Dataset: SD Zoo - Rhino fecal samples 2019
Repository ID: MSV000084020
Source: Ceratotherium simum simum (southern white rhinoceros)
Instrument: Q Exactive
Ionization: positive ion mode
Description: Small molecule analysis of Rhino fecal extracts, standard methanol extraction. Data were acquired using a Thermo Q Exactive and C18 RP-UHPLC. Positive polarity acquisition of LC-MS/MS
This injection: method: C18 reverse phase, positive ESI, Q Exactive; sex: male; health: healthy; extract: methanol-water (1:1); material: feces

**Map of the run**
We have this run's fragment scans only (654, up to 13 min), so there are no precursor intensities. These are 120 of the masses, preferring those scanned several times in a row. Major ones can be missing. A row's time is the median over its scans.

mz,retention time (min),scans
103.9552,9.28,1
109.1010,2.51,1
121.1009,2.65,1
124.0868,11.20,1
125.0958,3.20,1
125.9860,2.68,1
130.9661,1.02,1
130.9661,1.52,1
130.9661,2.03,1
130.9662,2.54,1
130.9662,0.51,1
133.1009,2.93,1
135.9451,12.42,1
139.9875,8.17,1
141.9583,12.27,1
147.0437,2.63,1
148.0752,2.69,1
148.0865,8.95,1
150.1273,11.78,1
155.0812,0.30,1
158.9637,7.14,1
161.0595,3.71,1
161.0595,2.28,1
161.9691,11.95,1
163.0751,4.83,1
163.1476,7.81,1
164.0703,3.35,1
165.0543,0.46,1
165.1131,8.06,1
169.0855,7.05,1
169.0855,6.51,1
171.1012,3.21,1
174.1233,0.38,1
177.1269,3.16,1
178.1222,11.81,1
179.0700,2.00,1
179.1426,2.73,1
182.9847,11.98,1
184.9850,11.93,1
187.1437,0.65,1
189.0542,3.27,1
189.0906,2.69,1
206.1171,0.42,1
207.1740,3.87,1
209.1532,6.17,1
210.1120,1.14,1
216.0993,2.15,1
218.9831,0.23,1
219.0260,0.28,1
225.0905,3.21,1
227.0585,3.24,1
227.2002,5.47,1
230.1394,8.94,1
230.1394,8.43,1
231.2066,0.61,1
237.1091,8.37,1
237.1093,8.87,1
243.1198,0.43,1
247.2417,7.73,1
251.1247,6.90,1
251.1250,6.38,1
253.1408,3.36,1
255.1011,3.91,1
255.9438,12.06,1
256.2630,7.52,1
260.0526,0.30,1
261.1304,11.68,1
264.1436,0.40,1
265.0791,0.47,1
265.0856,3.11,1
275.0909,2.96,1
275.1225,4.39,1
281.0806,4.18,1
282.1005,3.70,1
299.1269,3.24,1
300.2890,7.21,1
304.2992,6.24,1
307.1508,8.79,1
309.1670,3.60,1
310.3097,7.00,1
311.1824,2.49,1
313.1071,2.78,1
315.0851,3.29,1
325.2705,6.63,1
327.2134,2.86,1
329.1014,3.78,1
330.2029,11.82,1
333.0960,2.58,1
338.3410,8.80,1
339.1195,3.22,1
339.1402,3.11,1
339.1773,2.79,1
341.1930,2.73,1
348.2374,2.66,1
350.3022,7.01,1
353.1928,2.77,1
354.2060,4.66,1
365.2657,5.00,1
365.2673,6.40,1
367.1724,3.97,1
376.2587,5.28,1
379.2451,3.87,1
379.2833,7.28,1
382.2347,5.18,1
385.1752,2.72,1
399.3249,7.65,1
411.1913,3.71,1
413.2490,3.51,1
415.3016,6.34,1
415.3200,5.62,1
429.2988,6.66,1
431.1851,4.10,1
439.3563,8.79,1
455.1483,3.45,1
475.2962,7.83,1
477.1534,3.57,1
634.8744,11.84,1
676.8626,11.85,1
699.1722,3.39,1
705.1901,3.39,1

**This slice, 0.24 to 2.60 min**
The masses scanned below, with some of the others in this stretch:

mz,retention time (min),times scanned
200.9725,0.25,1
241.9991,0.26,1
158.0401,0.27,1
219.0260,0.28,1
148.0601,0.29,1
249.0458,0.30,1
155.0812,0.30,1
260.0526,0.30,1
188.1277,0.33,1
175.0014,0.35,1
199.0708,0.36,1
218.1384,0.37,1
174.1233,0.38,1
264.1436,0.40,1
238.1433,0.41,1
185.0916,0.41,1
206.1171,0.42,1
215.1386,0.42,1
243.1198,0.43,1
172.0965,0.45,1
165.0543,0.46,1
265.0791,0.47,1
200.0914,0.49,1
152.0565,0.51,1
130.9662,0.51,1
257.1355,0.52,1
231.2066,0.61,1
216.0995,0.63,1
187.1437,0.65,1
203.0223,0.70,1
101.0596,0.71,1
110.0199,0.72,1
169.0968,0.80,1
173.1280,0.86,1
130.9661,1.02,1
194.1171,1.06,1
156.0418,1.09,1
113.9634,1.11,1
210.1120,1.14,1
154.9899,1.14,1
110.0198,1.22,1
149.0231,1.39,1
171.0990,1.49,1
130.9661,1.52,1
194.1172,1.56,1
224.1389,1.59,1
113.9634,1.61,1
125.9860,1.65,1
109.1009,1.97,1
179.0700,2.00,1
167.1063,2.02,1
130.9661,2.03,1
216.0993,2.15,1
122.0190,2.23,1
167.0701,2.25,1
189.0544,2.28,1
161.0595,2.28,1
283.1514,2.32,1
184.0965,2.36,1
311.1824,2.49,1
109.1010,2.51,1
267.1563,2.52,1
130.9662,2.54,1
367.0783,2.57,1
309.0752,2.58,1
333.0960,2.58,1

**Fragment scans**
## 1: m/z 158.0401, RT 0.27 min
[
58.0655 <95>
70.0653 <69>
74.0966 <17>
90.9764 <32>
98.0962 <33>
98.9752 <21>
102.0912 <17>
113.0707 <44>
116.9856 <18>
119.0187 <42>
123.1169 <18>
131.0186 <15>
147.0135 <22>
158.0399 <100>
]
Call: Low-mass fragments fit 70.0653 C4H8N+, 58.0655 C3H8N+.

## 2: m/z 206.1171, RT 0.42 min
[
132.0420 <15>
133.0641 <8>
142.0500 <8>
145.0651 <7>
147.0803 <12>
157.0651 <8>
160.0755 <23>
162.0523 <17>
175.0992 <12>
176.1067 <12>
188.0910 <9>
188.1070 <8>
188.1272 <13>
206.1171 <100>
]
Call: Composition C12H16NO2+; not identified further.
Annotated peaks: 206.1171 C12H16NO2+ precursor | 188.1070 C12H14NO+ (loss of H2O) | 176.1067 C11H14NO+ (loss of CH2O) | 175.0992 C11H13NO+• | 160.0755 C10H10NO+ (loss of C2H6O) | 157.0651 C11H9O+ | 147.0803 C10H11O+ (loss of C2H5NO) | 145.0651 C10H9O+ (loss of C2H7NO) | 133.0641 C9H9O+ (loss of C3H7NO)

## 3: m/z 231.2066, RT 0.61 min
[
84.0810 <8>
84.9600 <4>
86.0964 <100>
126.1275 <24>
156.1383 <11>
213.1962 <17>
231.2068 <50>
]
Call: Composition C12H27N2O2+; not identified further.
Annotated peaks: 231.2068 C12H27N2O2+ precursor | 213.1962 C12H25N2O+ (loss of H2O) | 156.1383 C9H18NO+ (loss of C3H9NO) | 126.1275 C8H16N+ | 86.0964 C5H12N+ | 84.0810 C5H10N+

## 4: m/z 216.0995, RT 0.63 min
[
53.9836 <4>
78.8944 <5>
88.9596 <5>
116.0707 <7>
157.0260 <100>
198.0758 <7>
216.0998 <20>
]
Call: C11H15NNaO2+; most likely C11H15NO2 as [M+Na]+. No structure assigned. This scan alone may not settle the call.
Annotated peaks: 216.0998 C11H15NNaO2+ precursor | 157.0260 C8H6NaO2+ (loss of C3H9N) | 116.0707 C5H10NO2+

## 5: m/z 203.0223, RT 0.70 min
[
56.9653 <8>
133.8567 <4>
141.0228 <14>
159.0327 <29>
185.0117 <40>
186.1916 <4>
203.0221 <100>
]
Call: Likely calcium adduct ion: CaC6H11O5+.

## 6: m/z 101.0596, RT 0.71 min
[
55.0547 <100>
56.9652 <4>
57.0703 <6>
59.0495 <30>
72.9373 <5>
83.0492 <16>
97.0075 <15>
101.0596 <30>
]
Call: Tentatively 5-valerolactone, O=C1CCCCO1 (C5H8O2, [M+H]+). Likely class: Lactones.
Ranked candidates for C5H8O2 [M+H]+: 5-valerolactone, O=C1CCCCO1, p=0.64 | Gamma-Valerolactone, CC1CCC(=O)O1, p=0.05 | not listed, p=0.31
Annotated peaks: 101.0596 C5H9O2+ precursor | 83.0492 C5H7O+ (loss of H2O) | 59.0495 C3H7O+ (loss of C2H2O) | 57.0703 C4H9+ (loss of CO2) | 55.0547 C4H7+ (loss of CH2O2)

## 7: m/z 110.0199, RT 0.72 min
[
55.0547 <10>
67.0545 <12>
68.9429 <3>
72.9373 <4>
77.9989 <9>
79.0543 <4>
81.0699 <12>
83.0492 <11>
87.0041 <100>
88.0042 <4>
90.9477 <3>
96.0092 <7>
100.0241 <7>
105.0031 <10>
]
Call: Reads as inorganic or metal-containing ion. This scan alone may not settle the call.

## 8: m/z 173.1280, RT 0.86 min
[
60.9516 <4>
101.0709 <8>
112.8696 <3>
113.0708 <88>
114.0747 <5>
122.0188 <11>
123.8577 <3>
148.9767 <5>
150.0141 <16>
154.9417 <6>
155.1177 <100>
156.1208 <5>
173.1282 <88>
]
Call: C8H17N2O2+; most likely C8H16N2O2 as [M+H]+. No structure assigned.
Ranked candidates for C8H16N2O2 [M+H]+: 1-(3-hydroxybutyl)-1,3-diazinan-2-one, CC(O)CCN1CCCNC1=O, p=0.21 | not listed, p=0.79
Annotated peaks: 173.1282 C8H17N2O2+ precursor | 155.1177 C8H15N2O+ (loss of H2O) | 113.0708 C5H9N2O+ (loss of C3H8O) | 101.0709 C4H9N2O+ (loss of C4H8O)

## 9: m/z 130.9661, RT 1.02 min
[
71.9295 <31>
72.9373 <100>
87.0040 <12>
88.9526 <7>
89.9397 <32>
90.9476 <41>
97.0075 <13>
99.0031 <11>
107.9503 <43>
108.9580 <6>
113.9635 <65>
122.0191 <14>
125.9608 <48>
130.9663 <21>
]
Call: Reads as inorganic or metal-containing ion.

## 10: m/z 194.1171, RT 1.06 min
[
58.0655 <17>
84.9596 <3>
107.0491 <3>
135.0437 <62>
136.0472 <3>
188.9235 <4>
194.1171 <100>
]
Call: Tentatively (4-carboxyphenyl)methyl-trimethylazanium, C[N+](C)(C)Cc1ccc(C(=O)O)cc1 (C11H16NO2, [M]+).
Ranked candidates for C11H16NO2 [M]+: (4-carboxyphenyl)methyl-trimethylazanium, C[N+](C)(C)Cc1ccc(C(=O)O)cc1, p=0.57 | (3-carboxyphenyl)methyl-trimethylazanium, C[N+](C)(C)Cc1cccc(C(=O)O)c1, p=0.06 | not listed, p=0.37
Annotated peaks: 194.1171 C11H16NO2+ precursor | 135.0437 C8H7O2+ (loss of C3H9N) | 107.0491 C7H7O+ (loss of C4H9NO) | 58.0655 C3H8N+

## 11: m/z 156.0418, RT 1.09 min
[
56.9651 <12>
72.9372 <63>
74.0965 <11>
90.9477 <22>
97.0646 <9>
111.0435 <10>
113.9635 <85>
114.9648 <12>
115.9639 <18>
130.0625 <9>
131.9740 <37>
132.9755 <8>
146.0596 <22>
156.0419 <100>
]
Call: Composition C8H7NNaO+; not identified further. This ion alone may not settle the call. Much of the strong signal is not assigned to this ion.

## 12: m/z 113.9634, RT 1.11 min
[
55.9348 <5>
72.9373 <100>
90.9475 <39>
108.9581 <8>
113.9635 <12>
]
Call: Likely iron adduct ion: FeC2H4NO+.

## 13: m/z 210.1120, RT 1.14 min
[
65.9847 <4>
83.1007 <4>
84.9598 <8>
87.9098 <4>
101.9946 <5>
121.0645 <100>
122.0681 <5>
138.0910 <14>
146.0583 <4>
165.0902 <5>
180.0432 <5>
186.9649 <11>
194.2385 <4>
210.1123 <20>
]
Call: C11H16NO3+; most likely C11H15NO3 as [M+H]+. No structure assigned. This scan alone may not settle the call.
Annotated peaks: 210.1123 C11H16NO3+ precursor | 165.0902 C10H13O2+ (loss of CH3NO) | 138.0910 C8H12NO+ (loss of C3H4O2) | 121.0645 C8H9O+ (loss of C3H7NO2)

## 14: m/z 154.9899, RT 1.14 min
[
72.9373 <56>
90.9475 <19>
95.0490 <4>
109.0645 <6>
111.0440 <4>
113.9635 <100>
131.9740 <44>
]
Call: Reads as inorganic or metal-containing ion.

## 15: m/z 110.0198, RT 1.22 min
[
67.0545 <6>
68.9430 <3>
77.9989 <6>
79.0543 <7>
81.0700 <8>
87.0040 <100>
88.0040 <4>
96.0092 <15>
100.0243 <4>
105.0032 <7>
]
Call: Reads as inorganic or metal-containing ion. This scan alone may not settle the call.

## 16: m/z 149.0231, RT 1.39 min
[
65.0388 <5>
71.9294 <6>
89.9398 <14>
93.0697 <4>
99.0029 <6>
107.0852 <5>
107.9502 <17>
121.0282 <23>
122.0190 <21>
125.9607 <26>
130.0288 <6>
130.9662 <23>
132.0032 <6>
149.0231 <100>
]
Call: Reads as inorganic or metal-containing ion.

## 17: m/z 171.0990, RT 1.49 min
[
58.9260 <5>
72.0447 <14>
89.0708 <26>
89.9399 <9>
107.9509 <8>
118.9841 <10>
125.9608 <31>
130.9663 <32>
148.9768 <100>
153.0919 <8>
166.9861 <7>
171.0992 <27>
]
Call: Not annotated.

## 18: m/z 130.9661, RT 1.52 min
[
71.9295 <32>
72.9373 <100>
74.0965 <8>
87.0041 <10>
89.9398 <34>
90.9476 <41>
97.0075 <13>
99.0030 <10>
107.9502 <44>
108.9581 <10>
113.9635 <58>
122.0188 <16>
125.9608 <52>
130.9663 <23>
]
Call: Reads as inorganic or metal-containing ion.

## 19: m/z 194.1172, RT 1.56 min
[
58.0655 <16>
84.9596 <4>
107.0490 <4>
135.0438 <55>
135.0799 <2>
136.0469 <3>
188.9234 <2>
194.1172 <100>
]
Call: Tentatively (4-carboxyphenyl)methyl-trimethylazanium, C[N+](C)(C)Cc1ccc(C(=O)O)cc1 (C11H16NO2, [M]+).
Ranked candidates for C11H16NO2 [M]+: (4-carboxyphenyl)methyl-trimethylazanium, C[N+](C)(C)Cc1ccc(C(=O)O)cc1, p=0.57 | (3-carboxyphenyl)methyl-trimethylazanium, C[N+](C)(C)Cc1cccc(C(=O)O)c1, p=0.06 | not listed, p=0.37
Annotated peaks: 194.1172 C11H16NO2+ precursor | 135.0438 C8H7O2+ (loss of C3H9N) | 107.0490 C7H7O+ (loss of C4H9NO) | 58.0655 C3H8N+

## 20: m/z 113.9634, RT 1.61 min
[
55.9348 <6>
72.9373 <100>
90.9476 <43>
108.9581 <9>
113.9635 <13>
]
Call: Reads as inorganic or metal-containing ion.

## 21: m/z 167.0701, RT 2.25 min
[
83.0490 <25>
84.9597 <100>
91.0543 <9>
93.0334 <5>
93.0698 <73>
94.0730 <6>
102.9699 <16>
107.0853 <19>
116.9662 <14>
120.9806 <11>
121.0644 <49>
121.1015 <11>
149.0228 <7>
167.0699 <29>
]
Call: Composition C9H11O3+; not identified further.
Ranked candidates for C9H10O3 [M+H]+: 3-phenyllactic acid, O=C(O)C(O)Cc1ccccc1, p=0.04 | 2-(4-hydroxyphenyl)propionic acid, CC(C(=O)O)c1ccc(O)cc1, p=0.04 | 2-(4-methylphenoxy)acetic acid, Cc1ccc(OCC(=O)O)cc1, p=0.04 | not listed, p=0.88
Annotated peaks: 167.0699 C9H11O3+ precursor | 121.0644 C8H9O+ (loss of CH2O2) | 93.0698 C7H9+ (loss of C2H2O3) | 93.0334 C6H5O+ (loss of C3H6O2) | 91.0543 C7H7+ (loss of C2H4O3) | 83.0490 C5H7O+ (loss of C4H4O2)

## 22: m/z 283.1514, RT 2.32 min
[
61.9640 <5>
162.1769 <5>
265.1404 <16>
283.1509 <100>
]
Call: Tentative composition C13H24NaO5+. This scan alone may not settle the call.
Annotated peaks: 283.1509 C13H24NaO5+ precursor | 265.1404 C13H22NaO4+ (loss of H2O)

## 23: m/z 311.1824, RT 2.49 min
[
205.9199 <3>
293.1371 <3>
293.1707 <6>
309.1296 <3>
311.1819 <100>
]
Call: Tentative composition C15H28NaO5+.

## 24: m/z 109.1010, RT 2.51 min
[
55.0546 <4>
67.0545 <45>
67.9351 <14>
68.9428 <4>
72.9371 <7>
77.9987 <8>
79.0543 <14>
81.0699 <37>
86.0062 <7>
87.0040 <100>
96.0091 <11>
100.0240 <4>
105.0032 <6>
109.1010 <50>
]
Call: Composition C8H13+; not identified further.

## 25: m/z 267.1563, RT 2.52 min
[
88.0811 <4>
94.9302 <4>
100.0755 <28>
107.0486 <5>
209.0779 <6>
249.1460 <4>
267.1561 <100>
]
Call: Tentative composition C13H24NaO4+. This scan alone may not settle the call.

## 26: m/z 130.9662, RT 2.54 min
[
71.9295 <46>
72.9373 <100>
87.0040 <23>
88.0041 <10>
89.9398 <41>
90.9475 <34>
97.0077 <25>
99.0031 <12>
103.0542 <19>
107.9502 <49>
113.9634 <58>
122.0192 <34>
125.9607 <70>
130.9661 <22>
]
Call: Likely iron adduct ion: FeC2H5NO2+.

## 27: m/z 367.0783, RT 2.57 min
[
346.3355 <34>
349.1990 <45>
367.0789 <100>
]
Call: Tentative composition C18H16NaO7+. This ion alone may not settle the call.

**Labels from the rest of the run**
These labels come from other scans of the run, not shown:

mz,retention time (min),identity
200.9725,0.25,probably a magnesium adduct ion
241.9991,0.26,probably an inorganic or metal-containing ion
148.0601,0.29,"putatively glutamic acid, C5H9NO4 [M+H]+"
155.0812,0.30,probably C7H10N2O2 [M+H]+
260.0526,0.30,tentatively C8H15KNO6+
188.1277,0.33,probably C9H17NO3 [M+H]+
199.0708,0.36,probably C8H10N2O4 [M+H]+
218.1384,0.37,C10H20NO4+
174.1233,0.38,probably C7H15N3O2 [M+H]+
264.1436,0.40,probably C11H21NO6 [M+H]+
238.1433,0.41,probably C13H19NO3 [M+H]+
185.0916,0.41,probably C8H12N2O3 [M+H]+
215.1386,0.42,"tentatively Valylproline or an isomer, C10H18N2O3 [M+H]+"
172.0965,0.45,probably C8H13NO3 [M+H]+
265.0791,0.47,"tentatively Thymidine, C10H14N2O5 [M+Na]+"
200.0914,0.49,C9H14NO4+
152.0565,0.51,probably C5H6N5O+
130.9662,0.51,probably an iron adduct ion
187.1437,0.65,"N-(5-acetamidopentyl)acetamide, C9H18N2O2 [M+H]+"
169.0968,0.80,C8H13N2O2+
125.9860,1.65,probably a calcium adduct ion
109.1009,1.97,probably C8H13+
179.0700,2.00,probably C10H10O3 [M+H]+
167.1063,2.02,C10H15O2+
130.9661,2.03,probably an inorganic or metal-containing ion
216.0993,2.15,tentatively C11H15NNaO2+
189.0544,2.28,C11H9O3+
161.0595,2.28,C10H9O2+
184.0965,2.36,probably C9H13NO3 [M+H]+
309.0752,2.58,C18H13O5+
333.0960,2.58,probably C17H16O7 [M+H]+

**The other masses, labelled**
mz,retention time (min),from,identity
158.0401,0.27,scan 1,no label
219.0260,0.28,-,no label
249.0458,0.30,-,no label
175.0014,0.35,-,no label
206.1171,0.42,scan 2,C12H16NO2+
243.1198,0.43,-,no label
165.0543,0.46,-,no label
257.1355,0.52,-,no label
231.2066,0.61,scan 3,C12H27N2O2+
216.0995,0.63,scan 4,probably C11H15NO2 [M+Na]+
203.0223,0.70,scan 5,probably a calcium adduct ion
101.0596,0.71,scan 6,"tentatively 5-valerolactone, C5H8O2 [M+H]+"
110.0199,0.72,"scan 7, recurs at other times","probably an inorganic or metal-containing ion (perhaps background, or a peak's tail)"
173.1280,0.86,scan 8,probably C8H16N2O2 [M+H]+
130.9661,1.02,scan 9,probably an inorganic or metal-containing ion
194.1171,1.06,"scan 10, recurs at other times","tentatively (4-carboxyphenyl)methyl-trimethylazanium, C11H16NO2 [M]+, usually a lab contaminant (perhaps background, or a peak's tail)"
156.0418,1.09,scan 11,probably C8H7NNaO+ (the spectrum may be mixed)
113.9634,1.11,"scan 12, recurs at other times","probably an iron adduct ion (perhaps background, or a peak's tail)"
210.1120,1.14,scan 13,probably C11H15NO3 [M+H]+
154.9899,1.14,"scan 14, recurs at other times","probably an inorganic or metal-containing ion (perhaps background, or a peak's tail)"
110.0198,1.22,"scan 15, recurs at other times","probably an inorganic or metal-containing ion (perhaps background, or a peak's tail)"
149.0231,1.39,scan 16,probably an inorganic or metal-containing ion
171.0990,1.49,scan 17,no label
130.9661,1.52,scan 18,probably an inorganic or metal-containing ion
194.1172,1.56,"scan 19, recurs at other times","tentatively (4-carboxyphenyl)methyl-trimethylazanium, C11H16NO2 [M]+, usually a lab contaminant (perhaps background, or a peak's tail)"
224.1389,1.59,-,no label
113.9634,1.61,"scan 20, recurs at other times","probably an inorganic or metal-containing ion (perhaps background, or a peak's tail)"
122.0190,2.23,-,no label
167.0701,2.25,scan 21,C9H11O3+
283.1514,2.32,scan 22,tentatively C13H24NaO5+
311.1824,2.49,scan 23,tentatively C15H28NaO5+
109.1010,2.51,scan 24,probably C8H13+
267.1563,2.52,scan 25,tentatively C13H24NaO4+
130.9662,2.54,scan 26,probably an iron adduct ion
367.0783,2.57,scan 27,tentatively C18H16NaO7+